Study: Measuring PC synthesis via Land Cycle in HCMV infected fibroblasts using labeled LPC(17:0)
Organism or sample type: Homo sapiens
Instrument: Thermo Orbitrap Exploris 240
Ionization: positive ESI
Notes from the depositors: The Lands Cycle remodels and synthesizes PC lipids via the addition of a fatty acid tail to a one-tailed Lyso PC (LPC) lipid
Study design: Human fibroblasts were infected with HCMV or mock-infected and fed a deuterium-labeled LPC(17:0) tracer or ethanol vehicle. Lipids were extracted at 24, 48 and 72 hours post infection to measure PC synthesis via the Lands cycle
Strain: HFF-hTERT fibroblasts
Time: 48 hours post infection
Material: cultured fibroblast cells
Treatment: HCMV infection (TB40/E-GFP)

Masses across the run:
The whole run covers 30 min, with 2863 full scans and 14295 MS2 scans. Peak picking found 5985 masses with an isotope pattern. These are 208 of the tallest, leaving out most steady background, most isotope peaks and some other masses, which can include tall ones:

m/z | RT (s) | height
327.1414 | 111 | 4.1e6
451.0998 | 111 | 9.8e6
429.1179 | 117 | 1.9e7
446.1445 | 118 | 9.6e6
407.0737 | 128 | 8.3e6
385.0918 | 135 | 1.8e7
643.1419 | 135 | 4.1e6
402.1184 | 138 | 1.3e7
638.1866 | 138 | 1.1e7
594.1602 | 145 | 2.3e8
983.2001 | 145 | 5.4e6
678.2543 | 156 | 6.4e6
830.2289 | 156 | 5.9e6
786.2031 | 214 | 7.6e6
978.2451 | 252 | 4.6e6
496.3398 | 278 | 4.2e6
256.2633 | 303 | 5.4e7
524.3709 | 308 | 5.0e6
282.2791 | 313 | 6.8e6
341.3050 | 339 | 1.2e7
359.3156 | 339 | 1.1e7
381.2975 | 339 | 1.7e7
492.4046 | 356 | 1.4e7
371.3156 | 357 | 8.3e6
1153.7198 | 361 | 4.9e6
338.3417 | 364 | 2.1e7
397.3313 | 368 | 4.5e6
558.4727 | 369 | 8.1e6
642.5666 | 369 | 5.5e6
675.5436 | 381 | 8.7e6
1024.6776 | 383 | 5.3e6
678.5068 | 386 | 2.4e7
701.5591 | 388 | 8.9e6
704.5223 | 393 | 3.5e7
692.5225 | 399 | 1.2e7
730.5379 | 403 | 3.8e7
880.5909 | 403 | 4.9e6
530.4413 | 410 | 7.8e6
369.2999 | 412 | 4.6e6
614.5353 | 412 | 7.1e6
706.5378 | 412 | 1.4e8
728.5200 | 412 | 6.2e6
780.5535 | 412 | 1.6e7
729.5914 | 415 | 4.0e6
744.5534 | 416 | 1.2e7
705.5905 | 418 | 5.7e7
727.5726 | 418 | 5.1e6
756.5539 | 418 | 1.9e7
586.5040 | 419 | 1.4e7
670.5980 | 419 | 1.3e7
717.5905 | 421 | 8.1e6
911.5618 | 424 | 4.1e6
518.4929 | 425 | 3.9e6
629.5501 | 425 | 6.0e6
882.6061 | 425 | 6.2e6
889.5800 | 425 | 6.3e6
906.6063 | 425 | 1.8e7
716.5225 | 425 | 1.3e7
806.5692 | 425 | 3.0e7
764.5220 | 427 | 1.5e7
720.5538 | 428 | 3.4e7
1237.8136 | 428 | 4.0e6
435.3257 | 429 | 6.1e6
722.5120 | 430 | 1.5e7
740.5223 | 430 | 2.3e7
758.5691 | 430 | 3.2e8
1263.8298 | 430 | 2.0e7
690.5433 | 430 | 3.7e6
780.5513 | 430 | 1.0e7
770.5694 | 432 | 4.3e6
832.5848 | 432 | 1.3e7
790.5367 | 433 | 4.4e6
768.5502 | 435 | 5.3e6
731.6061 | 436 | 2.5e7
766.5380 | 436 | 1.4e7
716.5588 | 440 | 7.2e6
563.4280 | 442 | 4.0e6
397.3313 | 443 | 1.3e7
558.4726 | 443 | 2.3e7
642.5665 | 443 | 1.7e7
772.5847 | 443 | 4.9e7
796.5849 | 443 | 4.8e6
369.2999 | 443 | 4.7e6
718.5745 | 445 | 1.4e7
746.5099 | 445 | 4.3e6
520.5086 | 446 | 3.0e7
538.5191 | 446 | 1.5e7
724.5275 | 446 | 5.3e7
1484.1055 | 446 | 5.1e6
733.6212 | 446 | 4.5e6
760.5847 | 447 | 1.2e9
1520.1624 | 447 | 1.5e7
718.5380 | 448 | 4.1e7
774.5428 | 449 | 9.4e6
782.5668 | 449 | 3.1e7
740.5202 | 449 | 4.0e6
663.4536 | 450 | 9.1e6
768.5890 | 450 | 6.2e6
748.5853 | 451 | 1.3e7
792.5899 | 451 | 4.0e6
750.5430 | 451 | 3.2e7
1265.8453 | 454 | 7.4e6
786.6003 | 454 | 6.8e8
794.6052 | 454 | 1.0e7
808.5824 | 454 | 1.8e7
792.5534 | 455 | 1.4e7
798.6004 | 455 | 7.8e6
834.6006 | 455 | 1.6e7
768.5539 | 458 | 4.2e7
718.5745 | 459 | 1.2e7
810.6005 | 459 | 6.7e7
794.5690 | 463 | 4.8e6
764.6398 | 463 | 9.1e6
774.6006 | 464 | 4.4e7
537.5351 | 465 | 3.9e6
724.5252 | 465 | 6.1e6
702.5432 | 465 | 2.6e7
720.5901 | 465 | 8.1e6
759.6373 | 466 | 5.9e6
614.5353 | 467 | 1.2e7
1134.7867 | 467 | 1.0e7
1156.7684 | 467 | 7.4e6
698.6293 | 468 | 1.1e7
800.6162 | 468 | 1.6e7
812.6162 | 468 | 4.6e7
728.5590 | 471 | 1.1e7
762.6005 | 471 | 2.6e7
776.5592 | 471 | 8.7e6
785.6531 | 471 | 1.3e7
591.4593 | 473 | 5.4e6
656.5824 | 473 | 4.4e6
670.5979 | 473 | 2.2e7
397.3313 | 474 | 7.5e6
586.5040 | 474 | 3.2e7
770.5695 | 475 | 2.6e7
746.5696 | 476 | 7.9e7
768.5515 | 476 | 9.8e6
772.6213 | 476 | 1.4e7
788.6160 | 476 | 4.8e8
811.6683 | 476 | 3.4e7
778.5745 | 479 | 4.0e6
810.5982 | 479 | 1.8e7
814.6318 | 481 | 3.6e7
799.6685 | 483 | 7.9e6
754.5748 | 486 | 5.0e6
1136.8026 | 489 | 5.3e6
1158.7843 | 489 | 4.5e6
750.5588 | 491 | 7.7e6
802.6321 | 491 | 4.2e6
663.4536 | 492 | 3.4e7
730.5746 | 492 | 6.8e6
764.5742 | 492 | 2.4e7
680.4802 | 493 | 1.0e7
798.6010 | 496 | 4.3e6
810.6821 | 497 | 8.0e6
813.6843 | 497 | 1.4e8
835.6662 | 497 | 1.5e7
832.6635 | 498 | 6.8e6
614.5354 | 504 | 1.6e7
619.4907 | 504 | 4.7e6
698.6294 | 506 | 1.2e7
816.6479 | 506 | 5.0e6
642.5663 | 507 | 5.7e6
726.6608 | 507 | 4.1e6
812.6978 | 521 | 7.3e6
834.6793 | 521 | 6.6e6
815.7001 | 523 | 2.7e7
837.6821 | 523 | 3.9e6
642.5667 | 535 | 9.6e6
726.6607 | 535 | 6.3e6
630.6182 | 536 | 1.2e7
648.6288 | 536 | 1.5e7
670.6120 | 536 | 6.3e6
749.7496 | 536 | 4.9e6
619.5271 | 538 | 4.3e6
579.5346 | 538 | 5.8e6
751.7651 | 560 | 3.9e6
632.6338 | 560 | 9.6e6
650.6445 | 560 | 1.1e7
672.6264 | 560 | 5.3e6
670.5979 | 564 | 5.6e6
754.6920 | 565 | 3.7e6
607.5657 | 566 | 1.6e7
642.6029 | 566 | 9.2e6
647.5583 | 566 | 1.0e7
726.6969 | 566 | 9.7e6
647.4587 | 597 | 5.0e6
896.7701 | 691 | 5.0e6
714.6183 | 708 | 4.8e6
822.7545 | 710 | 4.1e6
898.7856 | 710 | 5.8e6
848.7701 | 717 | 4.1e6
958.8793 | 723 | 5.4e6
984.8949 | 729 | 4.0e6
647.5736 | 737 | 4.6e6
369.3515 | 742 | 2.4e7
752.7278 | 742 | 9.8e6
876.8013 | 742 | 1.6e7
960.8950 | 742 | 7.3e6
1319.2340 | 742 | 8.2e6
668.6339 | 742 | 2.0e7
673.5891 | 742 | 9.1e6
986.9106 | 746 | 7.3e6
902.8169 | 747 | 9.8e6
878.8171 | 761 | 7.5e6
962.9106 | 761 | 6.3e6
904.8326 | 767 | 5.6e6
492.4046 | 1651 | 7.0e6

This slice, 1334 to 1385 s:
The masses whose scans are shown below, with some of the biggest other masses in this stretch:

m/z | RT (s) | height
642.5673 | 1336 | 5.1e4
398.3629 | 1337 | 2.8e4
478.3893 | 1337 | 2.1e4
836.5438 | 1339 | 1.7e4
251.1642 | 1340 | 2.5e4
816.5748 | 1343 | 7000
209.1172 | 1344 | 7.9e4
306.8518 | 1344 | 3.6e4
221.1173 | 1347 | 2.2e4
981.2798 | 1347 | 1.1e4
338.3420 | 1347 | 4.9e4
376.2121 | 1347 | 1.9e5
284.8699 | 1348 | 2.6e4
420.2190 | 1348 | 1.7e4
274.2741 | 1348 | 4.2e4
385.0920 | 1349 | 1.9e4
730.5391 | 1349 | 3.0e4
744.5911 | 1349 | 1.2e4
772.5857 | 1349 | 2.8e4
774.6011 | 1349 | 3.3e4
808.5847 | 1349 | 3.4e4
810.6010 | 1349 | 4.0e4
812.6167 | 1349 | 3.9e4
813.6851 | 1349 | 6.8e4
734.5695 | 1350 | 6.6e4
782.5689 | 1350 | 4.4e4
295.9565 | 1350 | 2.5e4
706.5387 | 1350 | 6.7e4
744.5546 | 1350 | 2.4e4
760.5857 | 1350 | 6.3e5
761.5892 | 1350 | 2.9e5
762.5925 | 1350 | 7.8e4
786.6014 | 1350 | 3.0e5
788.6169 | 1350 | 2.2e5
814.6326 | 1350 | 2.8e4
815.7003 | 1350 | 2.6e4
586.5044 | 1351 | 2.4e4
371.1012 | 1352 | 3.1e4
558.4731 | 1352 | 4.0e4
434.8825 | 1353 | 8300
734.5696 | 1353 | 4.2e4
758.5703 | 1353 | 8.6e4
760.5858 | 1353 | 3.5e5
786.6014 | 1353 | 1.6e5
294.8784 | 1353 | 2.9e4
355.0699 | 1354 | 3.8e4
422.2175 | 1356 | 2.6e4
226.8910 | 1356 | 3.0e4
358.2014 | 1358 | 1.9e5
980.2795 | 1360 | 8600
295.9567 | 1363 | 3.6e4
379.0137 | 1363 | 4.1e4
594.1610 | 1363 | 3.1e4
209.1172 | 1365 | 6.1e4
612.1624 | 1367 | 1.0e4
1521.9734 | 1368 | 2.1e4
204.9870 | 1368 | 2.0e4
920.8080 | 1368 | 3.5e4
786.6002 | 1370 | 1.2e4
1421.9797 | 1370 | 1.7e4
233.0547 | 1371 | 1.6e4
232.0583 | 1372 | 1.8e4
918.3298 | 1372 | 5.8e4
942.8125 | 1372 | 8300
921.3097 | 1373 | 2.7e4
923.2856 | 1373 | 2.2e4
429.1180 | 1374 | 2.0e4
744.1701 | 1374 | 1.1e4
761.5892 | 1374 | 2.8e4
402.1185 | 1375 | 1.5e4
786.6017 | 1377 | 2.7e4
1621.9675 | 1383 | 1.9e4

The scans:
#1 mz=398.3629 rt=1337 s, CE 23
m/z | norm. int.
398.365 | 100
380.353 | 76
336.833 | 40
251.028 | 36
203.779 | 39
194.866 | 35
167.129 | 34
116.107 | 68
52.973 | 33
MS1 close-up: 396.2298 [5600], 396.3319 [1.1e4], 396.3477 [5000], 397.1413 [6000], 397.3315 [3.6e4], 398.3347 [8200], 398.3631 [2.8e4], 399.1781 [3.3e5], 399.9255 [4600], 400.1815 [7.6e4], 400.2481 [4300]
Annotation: Composition C24H48NO3+; not identified further.

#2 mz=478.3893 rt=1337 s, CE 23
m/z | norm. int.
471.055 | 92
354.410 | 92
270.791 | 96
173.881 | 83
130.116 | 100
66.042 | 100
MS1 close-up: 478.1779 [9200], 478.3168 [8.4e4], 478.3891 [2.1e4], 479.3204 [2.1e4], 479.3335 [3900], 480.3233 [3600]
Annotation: Tentative composition C29H52NO4+. Some main peaks are unassigned, so the spectrum may be mixed. The spectrum may be mixed.

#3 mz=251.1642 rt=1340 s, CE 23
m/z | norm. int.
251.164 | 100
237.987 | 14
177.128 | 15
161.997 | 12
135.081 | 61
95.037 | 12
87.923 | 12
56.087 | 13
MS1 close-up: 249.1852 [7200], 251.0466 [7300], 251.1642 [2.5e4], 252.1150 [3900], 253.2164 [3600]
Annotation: Tentative composition C15H23O3+. Estimated probability 0.89.
Annotated peaks: 135.081 C9H11O+; 177.128 C12H17O+ loss of C3H6O2; 251.164 C15H23O3+ (precursor)

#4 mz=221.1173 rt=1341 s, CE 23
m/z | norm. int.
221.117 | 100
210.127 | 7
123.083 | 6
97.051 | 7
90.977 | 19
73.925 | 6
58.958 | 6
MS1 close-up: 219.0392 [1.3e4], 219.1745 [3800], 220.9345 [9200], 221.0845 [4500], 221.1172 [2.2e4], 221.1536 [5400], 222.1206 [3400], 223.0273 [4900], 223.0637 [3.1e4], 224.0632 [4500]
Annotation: Tentative composition C13H17O3+. Possibly formed in the source.

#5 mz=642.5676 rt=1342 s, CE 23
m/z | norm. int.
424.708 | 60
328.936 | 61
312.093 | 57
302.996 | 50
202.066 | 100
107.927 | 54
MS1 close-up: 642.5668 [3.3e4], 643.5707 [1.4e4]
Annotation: Composition C38H76NO6+; not identified further. A better scan would help confirm this. Some main peaks are unassigned, so the spectrum may be mixed.

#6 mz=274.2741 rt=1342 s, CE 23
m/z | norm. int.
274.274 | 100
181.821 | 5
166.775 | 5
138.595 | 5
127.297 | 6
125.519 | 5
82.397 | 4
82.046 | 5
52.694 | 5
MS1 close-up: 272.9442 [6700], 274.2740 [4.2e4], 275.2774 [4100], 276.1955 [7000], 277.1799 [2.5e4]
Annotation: Tentative composition C16H36NO2+. A better scan would help confirm this.

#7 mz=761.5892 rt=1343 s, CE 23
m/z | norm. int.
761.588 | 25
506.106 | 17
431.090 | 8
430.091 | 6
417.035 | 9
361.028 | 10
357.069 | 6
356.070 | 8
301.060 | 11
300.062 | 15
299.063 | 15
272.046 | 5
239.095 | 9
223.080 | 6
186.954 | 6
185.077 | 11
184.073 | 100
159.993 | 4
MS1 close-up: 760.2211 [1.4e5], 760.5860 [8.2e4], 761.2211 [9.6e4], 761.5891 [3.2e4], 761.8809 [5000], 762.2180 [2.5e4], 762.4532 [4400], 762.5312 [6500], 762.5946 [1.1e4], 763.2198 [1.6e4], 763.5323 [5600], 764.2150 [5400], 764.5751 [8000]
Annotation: [M+H]+ of PC 34:1, C42H82NO8P. What was isolated is the M+1 isotope of that ion. Estimated probability 0.90. The spectrum may be mixed.

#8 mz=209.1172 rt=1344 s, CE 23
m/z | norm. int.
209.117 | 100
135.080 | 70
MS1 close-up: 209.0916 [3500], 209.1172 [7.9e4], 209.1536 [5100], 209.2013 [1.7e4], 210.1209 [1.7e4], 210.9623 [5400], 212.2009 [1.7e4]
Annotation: Composition C12H17O3+; not identified further. Estimated probability 0.97.
Annotated peaks: 135.080 C9H11O+ loss of C3H6O2; 209.117 C12H17O3+ (precursor)

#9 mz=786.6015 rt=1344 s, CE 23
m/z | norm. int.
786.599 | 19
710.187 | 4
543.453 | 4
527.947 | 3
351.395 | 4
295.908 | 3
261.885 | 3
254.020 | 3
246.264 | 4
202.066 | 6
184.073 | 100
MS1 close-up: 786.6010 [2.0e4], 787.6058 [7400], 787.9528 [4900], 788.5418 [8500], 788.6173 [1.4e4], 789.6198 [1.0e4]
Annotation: PC 36:2, C44H84NO8P, [M+H]+; phosphatidylcholine by its class-specific fragments.
Annotated peaks: 184.073 C5H15NO4P+; 202.066 C15H8N+; 543.453 C32H64O4P+; 786.599 C44H85NO8P+ (precursor)

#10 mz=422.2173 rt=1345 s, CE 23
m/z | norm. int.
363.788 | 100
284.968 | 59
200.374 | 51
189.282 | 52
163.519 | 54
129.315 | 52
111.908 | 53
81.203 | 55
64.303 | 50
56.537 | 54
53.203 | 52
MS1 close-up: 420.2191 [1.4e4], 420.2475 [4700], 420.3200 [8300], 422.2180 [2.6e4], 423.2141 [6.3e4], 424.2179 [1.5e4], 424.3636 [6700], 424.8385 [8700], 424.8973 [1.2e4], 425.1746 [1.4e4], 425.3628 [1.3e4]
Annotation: Tentative composition C22H32NO7+. A better scan would help confirm this. Some main peaks are unassigned, so the spectrum may be mixed.

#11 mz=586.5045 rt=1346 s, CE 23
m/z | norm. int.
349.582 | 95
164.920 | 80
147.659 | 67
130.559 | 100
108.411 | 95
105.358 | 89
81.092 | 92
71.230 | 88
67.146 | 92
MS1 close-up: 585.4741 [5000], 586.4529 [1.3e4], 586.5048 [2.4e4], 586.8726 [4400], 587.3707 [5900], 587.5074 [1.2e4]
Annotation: Composition C34H68NO6+; not identified further. A better scan would help confirm this. Some main peaks are unassigned, so the spectrum may be mixed.

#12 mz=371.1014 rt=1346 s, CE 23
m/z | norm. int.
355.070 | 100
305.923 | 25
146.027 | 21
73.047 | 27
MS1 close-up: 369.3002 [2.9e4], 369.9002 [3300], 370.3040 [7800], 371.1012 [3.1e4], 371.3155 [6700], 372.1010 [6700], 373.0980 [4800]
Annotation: Reads as siloxane background ion. A better scan would help confirm this. Estimated probability 0.93.

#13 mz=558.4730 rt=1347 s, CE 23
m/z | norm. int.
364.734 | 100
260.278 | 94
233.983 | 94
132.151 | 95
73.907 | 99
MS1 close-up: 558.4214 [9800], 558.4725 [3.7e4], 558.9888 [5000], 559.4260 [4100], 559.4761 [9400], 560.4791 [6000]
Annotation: Tentative composition C32H64NO6+. A better scan would help confirm this. Some main peaks are unassigned, so the spectrum may be mixed.

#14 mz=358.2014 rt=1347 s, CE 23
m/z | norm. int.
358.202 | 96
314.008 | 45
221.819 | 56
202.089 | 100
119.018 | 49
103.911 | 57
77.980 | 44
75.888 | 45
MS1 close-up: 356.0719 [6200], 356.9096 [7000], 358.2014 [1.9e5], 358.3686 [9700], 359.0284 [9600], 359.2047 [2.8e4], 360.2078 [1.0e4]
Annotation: Composition C21H28NO4+; not identified further. A better scan would help confirm this. Some main peaks are unassigned, so the spectrum may be mixed.

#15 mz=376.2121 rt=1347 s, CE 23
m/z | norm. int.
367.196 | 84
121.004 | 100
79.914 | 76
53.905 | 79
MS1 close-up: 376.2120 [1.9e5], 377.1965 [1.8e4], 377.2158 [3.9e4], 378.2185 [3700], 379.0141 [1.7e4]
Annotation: Tentative composition C21H30NO5+. Another ion of the same compound would help confirm this. Some main peaks are unassigned, so the spectrum may be mixed.

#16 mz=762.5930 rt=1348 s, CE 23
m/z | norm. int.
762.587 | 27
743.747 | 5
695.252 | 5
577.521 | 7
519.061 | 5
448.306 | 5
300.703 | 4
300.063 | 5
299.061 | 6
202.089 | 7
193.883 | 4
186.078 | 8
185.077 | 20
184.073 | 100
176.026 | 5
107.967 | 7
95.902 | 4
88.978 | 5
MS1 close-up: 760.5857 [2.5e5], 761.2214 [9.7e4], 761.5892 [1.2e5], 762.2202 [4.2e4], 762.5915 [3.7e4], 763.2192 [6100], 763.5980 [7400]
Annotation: Likely the lipid PC 34:1 (C42H82NO8P, [M+H]+). What was isolated is the M+2 isotope of that ion. Estimated probability 0.82. The spectrum may be mixed.

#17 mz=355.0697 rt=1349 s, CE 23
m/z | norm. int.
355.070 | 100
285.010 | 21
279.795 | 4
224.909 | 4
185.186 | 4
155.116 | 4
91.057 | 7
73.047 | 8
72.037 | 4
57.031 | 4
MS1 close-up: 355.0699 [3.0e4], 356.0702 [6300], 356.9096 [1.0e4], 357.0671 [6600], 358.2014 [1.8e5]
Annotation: Reads as siloxane background ion. Estimated probability 0.95.

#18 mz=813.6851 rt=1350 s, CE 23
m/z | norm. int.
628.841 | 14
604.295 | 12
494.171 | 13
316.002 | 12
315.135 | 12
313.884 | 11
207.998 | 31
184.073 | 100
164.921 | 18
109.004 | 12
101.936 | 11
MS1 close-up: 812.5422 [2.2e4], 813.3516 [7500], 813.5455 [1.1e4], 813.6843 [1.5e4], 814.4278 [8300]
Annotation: C47H94N2O6P+; most likely C47H93N2O6P as [M+H]+. No structure assigned. Estimated probability 0.74. The spectrum may be mixed.
Annotated peaks: 109.004 C4HN2O2+; 184.073 C5H15NO4P+

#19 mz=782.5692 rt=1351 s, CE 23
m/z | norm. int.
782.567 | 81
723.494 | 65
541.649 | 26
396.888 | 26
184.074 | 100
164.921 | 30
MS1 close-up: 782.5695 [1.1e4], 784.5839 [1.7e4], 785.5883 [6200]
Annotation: Tentative composition C42H82NNaO8P+. Estimated probability 0.86. Likely class: Glycerophospholipids. Another ion of the same compound would help confirm this.
Annotated peaks: 723.494 C39H73NaO8P+ loss of C3H9N; 782.567 C42H82NNaO8P+ (precursor)

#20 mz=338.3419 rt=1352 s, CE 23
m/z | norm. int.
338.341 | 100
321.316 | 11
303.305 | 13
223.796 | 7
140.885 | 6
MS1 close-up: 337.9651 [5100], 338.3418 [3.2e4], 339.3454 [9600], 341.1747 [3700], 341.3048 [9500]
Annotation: Composition C22H44NO+; not identified further. Estimated probability 1.00.
Annotated peaks: 303.305 C22H39+ loss of H2O + NH3; 321.316 C22H41O+ loss of NH3; 338.341 C22H44NO+ (precursor)

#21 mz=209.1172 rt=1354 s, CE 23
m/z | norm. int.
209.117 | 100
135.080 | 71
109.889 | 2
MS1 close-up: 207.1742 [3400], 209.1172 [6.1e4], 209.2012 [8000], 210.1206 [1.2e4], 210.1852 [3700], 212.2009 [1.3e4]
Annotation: Composition C12H17O3+; not identified further. Estimated probability 0.99.
Annotated peaks: 135.080 C9H11O+ loss of C3H6O2; 209.117 C12H17O3+ (precursor)

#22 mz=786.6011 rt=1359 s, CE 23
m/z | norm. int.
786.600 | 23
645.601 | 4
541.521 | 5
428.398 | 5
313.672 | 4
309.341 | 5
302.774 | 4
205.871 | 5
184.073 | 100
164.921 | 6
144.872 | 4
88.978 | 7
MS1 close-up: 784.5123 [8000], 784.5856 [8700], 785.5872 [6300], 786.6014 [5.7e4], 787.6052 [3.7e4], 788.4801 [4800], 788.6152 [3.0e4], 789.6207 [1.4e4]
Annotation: phosphatidylcholine; PC 36:2; C44H84NO8P; [M+H]+. Only the total of carbons and double bonds is known.
Annotated peaks: 184.073 C5H15NO4P+; 786.600 C44H85NO8P+ (precursor)

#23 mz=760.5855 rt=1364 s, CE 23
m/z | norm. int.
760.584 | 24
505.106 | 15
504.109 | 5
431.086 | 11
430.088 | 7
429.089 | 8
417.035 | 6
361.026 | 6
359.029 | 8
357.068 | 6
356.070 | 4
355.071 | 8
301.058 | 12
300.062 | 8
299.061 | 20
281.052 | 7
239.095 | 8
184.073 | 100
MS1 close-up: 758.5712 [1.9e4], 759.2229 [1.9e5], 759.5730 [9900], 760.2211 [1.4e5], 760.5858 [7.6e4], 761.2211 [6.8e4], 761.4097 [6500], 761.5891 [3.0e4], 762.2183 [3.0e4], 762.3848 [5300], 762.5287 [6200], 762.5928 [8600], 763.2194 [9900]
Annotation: C42H83NO8P+; most likely C42H82NO8P as [M+H]+. No structure assigned. Estimated probability 0.93. Likely class: Glycerophospholipids.
Annotated peaks: 184.073 C5H15NO4P+; 760.584 C42H83NO8P+ (precursor)

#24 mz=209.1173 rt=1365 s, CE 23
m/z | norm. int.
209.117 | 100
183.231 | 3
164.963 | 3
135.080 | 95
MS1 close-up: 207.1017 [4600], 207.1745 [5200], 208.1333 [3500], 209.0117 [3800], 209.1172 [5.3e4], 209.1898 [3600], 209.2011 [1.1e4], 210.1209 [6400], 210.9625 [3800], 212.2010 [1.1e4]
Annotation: Composition C12H17O3+; not identified further. Estimated probability 0.96.
Annotated peaks: 135.080 C9H11O+ loss of C3H6O2; 209.117 C12H17O3+ (precursor)

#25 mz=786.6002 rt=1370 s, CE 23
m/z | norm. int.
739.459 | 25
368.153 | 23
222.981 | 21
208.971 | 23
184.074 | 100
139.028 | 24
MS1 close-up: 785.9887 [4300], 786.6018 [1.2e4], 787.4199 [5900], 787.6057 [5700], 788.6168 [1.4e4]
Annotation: PC 36:2, C44H84NO8P, [M+H]+; phosphatidylcholine by its class-specific fragments.
Annotated peaks: 184.074 C5H15NO4P+; 208.971 C4H4NO7P+•

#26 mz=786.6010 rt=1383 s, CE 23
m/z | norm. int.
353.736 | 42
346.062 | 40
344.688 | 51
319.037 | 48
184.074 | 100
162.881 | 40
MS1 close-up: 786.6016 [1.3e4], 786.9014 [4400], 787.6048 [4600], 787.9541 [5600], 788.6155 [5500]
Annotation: phosphatidylcholine; PC 36:2; C44H84NO8P; [M+H]+.
Annotated peaks: 184.074 C5H15NO4P+

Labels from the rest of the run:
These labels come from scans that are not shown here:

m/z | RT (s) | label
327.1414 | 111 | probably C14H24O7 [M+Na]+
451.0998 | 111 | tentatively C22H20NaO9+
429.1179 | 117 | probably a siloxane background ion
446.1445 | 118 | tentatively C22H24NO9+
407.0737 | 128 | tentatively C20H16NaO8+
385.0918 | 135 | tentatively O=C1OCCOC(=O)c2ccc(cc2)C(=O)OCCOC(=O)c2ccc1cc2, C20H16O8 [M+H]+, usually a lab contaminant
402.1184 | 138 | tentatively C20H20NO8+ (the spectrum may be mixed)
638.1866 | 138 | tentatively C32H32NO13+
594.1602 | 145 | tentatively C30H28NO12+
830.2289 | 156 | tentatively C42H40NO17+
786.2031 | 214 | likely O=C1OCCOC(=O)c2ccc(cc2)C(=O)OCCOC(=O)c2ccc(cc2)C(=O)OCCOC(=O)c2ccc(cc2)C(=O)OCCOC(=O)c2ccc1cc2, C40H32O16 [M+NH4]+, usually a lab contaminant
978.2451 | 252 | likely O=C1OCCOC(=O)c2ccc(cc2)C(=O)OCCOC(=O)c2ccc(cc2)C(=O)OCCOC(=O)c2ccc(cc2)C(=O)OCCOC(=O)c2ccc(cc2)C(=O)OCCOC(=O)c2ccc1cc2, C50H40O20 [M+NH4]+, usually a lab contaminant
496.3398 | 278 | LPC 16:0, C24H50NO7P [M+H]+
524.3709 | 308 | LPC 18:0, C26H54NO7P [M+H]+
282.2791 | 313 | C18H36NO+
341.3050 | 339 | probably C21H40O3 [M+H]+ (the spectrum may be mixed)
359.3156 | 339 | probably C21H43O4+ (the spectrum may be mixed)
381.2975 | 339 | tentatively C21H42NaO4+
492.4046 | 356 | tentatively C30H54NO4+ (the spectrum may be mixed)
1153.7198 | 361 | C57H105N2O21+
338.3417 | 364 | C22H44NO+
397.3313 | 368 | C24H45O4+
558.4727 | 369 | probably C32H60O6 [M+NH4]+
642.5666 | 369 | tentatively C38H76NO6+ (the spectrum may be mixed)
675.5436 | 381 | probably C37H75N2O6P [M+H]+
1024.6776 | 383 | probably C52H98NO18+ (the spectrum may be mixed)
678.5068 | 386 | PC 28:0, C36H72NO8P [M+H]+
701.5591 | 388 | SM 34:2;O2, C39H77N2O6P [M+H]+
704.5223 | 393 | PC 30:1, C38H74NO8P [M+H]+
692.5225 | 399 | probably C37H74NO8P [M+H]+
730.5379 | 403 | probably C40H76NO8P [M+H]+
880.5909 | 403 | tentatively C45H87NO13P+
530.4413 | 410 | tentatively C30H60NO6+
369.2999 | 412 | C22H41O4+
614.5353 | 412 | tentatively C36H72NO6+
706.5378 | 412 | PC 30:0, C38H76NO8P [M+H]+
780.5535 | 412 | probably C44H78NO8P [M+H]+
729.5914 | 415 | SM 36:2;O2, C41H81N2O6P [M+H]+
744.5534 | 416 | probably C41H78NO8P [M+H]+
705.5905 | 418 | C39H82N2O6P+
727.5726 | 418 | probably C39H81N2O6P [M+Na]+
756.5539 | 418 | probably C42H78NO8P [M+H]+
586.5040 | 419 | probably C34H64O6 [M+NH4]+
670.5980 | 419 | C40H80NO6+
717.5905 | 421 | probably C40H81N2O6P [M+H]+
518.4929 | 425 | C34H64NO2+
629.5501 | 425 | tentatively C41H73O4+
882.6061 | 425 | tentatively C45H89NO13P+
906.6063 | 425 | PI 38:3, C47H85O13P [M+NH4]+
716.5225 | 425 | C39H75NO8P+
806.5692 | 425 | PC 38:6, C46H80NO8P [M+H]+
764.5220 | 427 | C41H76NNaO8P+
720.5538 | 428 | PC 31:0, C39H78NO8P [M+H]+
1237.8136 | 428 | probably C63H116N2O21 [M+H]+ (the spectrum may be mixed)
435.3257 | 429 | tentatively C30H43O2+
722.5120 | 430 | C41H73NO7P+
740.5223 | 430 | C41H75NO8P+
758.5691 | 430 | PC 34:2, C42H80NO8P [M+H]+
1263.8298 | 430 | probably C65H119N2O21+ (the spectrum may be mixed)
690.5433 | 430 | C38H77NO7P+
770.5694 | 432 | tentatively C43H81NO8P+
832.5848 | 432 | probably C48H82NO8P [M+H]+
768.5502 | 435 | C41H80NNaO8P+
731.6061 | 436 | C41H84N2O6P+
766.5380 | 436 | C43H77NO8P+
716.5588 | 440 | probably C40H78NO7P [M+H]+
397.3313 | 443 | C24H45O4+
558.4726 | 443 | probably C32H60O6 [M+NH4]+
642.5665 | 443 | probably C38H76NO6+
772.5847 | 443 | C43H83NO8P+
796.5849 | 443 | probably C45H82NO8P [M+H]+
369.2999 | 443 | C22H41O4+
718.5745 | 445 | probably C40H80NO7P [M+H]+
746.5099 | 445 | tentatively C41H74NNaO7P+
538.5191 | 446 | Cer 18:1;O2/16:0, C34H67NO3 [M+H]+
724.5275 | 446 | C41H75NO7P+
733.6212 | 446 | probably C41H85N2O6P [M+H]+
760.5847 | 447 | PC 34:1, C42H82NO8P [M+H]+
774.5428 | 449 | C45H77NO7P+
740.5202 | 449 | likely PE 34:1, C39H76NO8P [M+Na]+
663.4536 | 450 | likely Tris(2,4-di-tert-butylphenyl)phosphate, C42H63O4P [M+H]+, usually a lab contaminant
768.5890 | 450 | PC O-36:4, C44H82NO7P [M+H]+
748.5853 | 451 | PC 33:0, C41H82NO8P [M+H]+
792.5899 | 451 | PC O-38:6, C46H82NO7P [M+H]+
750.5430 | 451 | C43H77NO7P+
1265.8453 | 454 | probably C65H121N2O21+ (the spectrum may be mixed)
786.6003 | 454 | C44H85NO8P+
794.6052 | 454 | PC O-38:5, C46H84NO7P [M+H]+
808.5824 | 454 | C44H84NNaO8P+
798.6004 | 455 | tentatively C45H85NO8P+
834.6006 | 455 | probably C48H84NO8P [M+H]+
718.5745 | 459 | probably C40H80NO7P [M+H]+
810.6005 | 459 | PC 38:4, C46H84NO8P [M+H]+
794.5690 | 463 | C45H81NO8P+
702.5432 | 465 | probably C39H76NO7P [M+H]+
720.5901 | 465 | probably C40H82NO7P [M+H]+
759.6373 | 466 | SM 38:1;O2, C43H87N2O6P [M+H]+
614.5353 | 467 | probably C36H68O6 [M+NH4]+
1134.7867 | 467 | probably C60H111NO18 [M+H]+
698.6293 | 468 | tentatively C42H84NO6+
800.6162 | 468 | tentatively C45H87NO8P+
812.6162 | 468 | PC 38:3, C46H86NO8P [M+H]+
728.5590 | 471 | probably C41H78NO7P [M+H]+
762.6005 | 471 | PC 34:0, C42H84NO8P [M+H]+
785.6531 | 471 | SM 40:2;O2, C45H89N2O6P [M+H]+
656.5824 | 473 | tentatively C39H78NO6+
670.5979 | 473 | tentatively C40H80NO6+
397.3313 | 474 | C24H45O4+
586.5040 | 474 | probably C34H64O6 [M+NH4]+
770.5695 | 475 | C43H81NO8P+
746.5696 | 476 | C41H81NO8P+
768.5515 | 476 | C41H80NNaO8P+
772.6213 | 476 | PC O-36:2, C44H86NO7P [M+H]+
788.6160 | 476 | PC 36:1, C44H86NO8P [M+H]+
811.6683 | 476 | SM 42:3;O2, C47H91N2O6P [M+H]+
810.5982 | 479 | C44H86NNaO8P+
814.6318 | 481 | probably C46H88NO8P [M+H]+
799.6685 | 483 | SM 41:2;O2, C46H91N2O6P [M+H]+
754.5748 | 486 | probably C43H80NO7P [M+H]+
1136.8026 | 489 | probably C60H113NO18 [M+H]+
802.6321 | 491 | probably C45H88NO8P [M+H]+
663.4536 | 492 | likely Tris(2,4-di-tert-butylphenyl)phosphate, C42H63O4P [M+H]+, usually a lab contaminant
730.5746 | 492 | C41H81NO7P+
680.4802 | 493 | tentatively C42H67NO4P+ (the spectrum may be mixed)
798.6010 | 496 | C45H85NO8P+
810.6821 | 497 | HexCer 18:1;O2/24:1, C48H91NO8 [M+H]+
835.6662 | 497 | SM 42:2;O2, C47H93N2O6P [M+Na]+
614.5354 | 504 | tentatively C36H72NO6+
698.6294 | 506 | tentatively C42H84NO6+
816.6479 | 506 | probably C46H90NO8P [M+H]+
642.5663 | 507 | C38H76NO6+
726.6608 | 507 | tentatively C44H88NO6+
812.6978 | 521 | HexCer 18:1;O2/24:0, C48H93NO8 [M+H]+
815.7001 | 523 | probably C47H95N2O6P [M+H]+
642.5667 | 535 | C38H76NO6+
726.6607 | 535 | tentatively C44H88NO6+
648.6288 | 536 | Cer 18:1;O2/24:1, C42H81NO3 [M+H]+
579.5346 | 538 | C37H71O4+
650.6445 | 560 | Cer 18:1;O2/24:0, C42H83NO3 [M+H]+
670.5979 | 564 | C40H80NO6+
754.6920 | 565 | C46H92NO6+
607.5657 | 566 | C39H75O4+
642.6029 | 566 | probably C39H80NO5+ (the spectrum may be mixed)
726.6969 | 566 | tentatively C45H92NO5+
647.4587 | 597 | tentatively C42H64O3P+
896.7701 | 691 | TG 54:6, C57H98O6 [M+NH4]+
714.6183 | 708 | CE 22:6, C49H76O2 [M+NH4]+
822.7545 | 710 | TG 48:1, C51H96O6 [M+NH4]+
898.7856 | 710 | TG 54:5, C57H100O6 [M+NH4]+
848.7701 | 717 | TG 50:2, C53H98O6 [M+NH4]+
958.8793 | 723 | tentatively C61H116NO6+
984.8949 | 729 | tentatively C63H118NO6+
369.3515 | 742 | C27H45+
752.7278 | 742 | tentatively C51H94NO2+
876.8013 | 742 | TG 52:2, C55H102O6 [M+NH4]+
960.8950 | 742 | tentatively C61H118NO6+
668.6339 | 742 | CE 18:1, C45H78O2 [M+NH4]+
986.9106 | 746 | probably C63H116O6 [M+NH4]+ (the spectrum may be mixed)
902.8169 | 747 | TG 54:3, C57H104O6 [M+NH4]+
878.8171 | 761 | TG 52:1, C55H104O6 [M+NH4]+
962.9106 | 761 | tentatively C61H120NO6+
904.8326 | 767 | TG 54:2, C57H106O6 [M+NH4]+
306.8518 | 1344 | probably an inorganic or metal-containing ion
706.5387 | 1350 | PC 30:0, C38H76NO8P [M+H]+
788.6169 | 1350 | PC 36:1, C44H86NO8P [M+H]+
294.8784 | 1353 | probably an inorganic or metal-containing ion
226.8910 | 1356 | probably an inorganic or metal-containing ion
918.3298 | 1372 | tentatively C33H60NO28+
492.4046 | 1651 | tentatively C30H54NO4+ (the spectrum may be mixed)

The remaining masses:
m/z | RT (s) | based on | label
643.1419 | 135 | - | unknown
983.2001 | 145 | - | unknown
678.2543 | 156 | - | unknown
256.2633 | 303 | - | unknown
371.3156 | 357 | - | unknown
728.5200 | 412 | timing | probably [M+Na]+ of the molecule that gives 706.5378 (PC 30:0)
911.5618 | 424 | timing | probably [M+Na]+ of the molecule that gives 906.6063 (PI 38:3)
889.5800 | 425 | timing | probably [M+H]+ of the molecule that gives 906.6063 (PI 38:3)
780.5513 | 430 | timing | probably [M+Na]+ of the molecule that gives 758.5691 (PC 34:2)
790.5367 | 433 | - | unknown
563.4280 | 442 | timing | probably [M+Na]+ of the molecule that gives 558.4726 (C32H60O6)
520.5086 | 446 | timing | probably [M+H-H2O]+ of the molecule that gives 538.5191 (Cer 18:1;O2/16:0)
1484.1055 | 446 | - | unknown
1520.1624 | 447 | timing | probably [2M+H]+ of the molecule that gives 760.5847 (PC 34:1)
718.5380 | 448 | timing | probably [M+H]+ of the molecule that gives 740.5202 (likely PE 34:1)
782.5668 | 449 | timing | probably [M+Na]+ of the molecule that gives 760.5847 (PC 34:1)
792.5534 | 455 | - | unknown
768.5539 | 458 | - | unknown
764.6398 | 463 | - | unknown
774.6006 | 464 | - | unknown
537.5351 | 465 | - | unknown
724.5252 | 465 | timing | probably [M+Na]+ of the molecule that gives 702.5432 (C39H76NO7P)
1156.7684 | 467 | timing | probably [M+Na]+ of the molecule that gives 1134.7867 (C60H111NO18)
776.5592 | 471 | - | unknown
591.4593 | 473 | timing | probably [M+Na]+ of the molecule that gives 586.5040 (C34H64O6)
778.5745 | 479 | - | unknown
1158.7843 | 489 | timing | probably [M+Na]+ of the molecule that gives 1136.8026 (C60H113NO18)
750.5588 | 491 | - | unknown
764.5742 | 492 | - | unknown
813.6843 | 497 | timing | probably [M+H]+ of the molecule that gives 835.6662 (SM 42:2;O2)
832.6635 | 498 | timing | probably [M+Na]+ of the molecule that gives 810.6821 (HexCer 18:1;O2/24:1)
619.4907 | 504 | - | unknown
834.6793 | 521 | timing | probably [M+Na]+ of the molecule that gives 812.6978 (HexCer 18:1;O2/24:0)
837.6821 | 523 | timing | probably [M+Na]+ of the molecule that gives 815.7001 (C47H95N2O6P)
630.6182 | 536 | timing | probably [M+H-H2O]+ of the molecule that gives 648.6288 (Cer 18:1;O2/24:1)
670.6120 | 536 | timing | probably [M+Na]+ of the molecule that gives 648.6288 (Cer 18:1;O2/24:1)
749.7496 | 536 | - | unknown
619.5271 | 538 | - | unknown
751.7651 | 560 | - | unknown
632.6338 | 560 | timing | probably [M+H-H2O]+ of the molecule that gives 650.6445 (Cer 18:1;O2/24:0)
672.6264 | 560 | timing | probably [M+Na]+ of the molecule that gives 650.6445 (Cer 18:1;O2/24:0)
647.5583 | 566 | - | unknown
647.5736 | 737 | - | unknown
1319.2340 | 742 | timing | probably [2M+NH4]+ of the molecule that gives 668.6339 (CE 18:1)
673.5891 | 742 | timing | probably [M+Na]+ of the molecule that gives 668.6339 (CE 18:1)
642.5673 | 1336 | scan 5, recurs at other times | probably C38H76NO6+ (the spectrum may be mixed) (perhaps background, or a peak's tail)
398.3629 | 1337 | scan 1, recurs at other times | probably C24H48NO3+ (perhaps background, or a peak's tail)
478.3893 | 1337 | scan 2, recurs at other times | tentatively C29H52NO4+ (the spectrum may be mixed) (perhaps background, or a peak's tail)
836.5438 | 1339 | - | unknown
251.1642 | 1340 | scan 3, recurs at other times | tentatively C15H23O3+ (perhaps background, or a peak's tail)
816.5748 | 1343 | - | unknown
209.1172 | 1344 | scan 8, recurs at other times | C12H17O3+ (perhaps background, or a peak's tail)
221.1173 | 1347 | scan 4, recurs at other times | tentatively C13H17O3+ (perhaps background, or a peak's tail)
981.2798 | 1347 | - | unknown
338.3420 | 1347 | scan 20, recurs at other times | C22H44NO+ (perhaps background, or a peak's tail)
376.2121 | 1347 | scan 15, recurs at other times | tentatively C21H30NO5+ (the spectrum may be mixed) (perhaps background, or a peak's tail)
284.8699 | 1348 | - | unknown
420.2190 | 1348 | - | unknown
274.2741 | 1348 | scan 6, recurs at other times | tentatively C16H36NO2+ (perhaps background, or a peak's tail)
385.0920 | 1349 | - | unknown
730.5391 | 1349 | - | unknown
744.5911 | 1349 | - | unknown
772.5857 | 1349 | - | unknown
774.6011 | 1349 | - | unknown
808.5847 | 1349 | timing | probably [M+Na]+ of the molecule that gives 786.6014 (PC 36:2)
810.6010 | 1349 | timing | probably [M+Na]+ of the molecule that gives 788.6169 (PC 36:1)
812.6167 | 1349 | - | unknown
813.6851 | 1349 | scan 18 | probably C47H93N2O6P [M+H]+ (the spectrum may be mixed)
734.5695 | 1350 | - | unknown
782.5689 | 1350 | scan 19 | tentatively C42H82NNaO8P+
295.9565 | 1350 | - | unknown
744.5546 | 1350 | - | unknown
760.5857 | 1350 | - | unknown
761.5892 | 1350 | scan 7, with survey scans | probably an isotope peak of 760.5857
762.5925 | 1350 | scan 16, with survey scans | probably an isotope peak of 760.5857
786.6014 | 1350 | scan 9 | PC 36:2, C44H84NO8P [M+H]+
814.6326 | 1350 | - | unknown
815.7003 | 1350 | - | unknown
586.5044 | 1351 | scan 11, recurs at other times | probably C34H68NO6+ (the spectrum may be mixed) (perhaps background, or a peak's tail)
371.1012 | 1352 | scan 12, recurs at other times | probably a siloxane background ion (perhaps background, or a peak's tail)
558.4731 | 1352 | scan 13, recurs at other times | tentatively C32H64NO6+ (the spectrum may be mixed) (perhaps background, or a peak's tail)
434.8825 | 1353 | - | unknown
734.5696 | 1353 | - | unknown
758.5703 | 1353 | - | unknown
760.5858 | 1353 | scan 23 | probably C42H82NO8P [M+H]+
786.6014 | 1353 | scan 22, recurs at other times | PC 36:2, C44H84NO8P [M+H]+ (perhaps background, or a peak's tail)
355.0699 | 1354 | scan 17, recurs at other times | probably a siloxane background ion (perhaps background, or a peak's tail)
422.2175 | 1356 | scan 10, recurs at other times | tentatively C22H32NO7+ (the spectrum may be mixed) (perhaps background, or a peak's tail)
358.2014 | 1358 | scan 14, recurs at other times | probably C21H28NO4+ (the spectrum may be mixed) (perhaps background, or a peak's tail)
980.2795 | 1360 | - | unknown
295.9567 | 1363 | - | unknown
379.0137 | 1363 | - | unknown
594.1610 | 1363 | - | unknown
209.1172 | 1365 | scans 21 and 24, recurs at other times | C12H17O3+ (perhaps background, or a peak's tail)
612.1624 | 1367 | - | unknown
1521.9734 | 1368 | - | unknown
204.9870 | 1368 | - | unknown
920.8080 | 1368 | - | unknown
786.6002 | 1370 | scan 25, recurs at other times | PC 36:2, C44H84NO8P [M+H]+ (perhaps background, or a peak's tail)
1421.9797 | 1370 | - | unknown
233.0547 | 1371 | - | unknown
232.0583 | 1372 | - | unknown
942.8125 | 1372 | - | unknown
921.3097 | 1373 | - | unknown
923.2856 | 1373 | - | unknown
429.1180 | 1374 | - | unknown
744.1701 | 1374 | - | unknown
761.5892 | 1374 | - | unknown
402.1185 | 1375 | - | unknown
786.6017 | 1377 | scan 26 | PC 36:2, C44H84NO8P [M+H]+
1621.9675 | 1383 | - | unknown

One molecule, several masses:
- At 412 s, 2 masses probably come from one molecule, PC 30:0 (C38H76NO8P): 706.5378 [M+H]+ and 728.5200 [M+Na]+.
- At 425 s, 3 masses probably come from one molecule, PI 38:3 (C47H85O13P): 906.6063 [M+NH4]+, 889.5800 [M+H]+ and 911.5618 [M+Na]+.
- At 430 s, 2 masses probably come from one molecule, PC 34:2 (C42H80NO8P): 758.5691 [M+H]+ and 780.5513 [M+Na]+.
- At 443 s, 2 masses probably come from one molecule, C32H60O6: 558.4726 [M+NH4]+ and 563.4280 [M+Na]+.
- At 446 s, 2 masses probably come from one molecule, Cer 18:1;O2/16:0 (C34H67NO3): 538.5191 [M+H]+ and 520.5086 [M+H-H2O]+.
- At 447 s, 3 masses probably come from one molecule, PC 34:1 (C42H82NO8P): 760.5847 [M+H]+, 782.5668 [M+Na]+ and 1520.1624 [2M+H]+.
- At 449 s, 2 masses probably come from one molecule, likely PE 34:1 (C39H76NO8P): 740.5202 [M+Na]+ and 718.5380 [M+H]+.
- At 465 s, 2 masses probably come from one molecule, C39H76NO7P: 702.5432 [M+H]+ and 724.5252 [M+Na]+.
- At 467 s, 2 masses probably come from one molecule, C60H111NO18: 1134.7867 [M+H]+ and 1156.7684 [M+Na]+.
- At 474 s, 2 masses probably come from one molecule, C34H64O6: 586.5040 [M+NH4]+ and 591.4593 [M+Na]+.
- At 489 s, 2 masses probably come from one molecule, C60H113NO18: 1136.8026 [M+H]+ and 1158.7843 [M+Na]+.
- At 497 s, 2 masses probably come from one molecule, SM 42:2;O2 (C47H93N2O6P): 835.6662 [M+Na]+ and 813.6843 [M+H]+.
- At 497 s, 2 masses probably come from one molecule, HexCer 18:1;O2/24:1 (C48H91NO8): 810.6821 [M+H]+ and 832.6635 [M+Na]+.
- At 521 s, 2 masses probably come from one molecule, HexCer 18:1;O2/24:0 (C48H93NO8): 812.6978 [M+H]+ and 834.6793 [M+Na]+.
- At 523 s, 2 masses probably come from one molecule, C47H95N2O6P: 815.7001 [M+H]+ and 837.6821 [M+Na]+.
- At 536 s, 3 masses probably come from one molecule, Cer 18:1;O2/24:1 (C42H81NO3): 648.6288 [M+H]+, 670.6120 [M+Na]+ and 630.6182 [M+H-H2O]+.
- At 560 s, 3 masses probably come from one molecule, Cer 18:1;O2/24:0 (C42H83NO3): 650.6445 [M+H]+, 672.6264 [M+Na]+ and 632.6338 [M+H-H2O]+.
- At 742 s, 3 masses probably come from one molecule, CE 18:1 (C45H78O2): 668.6339 [M+NH4]+, 673.5891 [M+Na]+ and 1319.2340 [2M+NH4]+.
- At 1350 s, 2 masses probably come from one molecule, PC 36:2 (C44H84NO8P): 786.6014 [M+H]+ and 808.5847 [M+Na]+.
- At 1350 s, 2 masses probably come from one molecule, PC 36:1 (C44H86NO8P): 788.6169 [M+H]+ and 810.6010 [M+Na]+.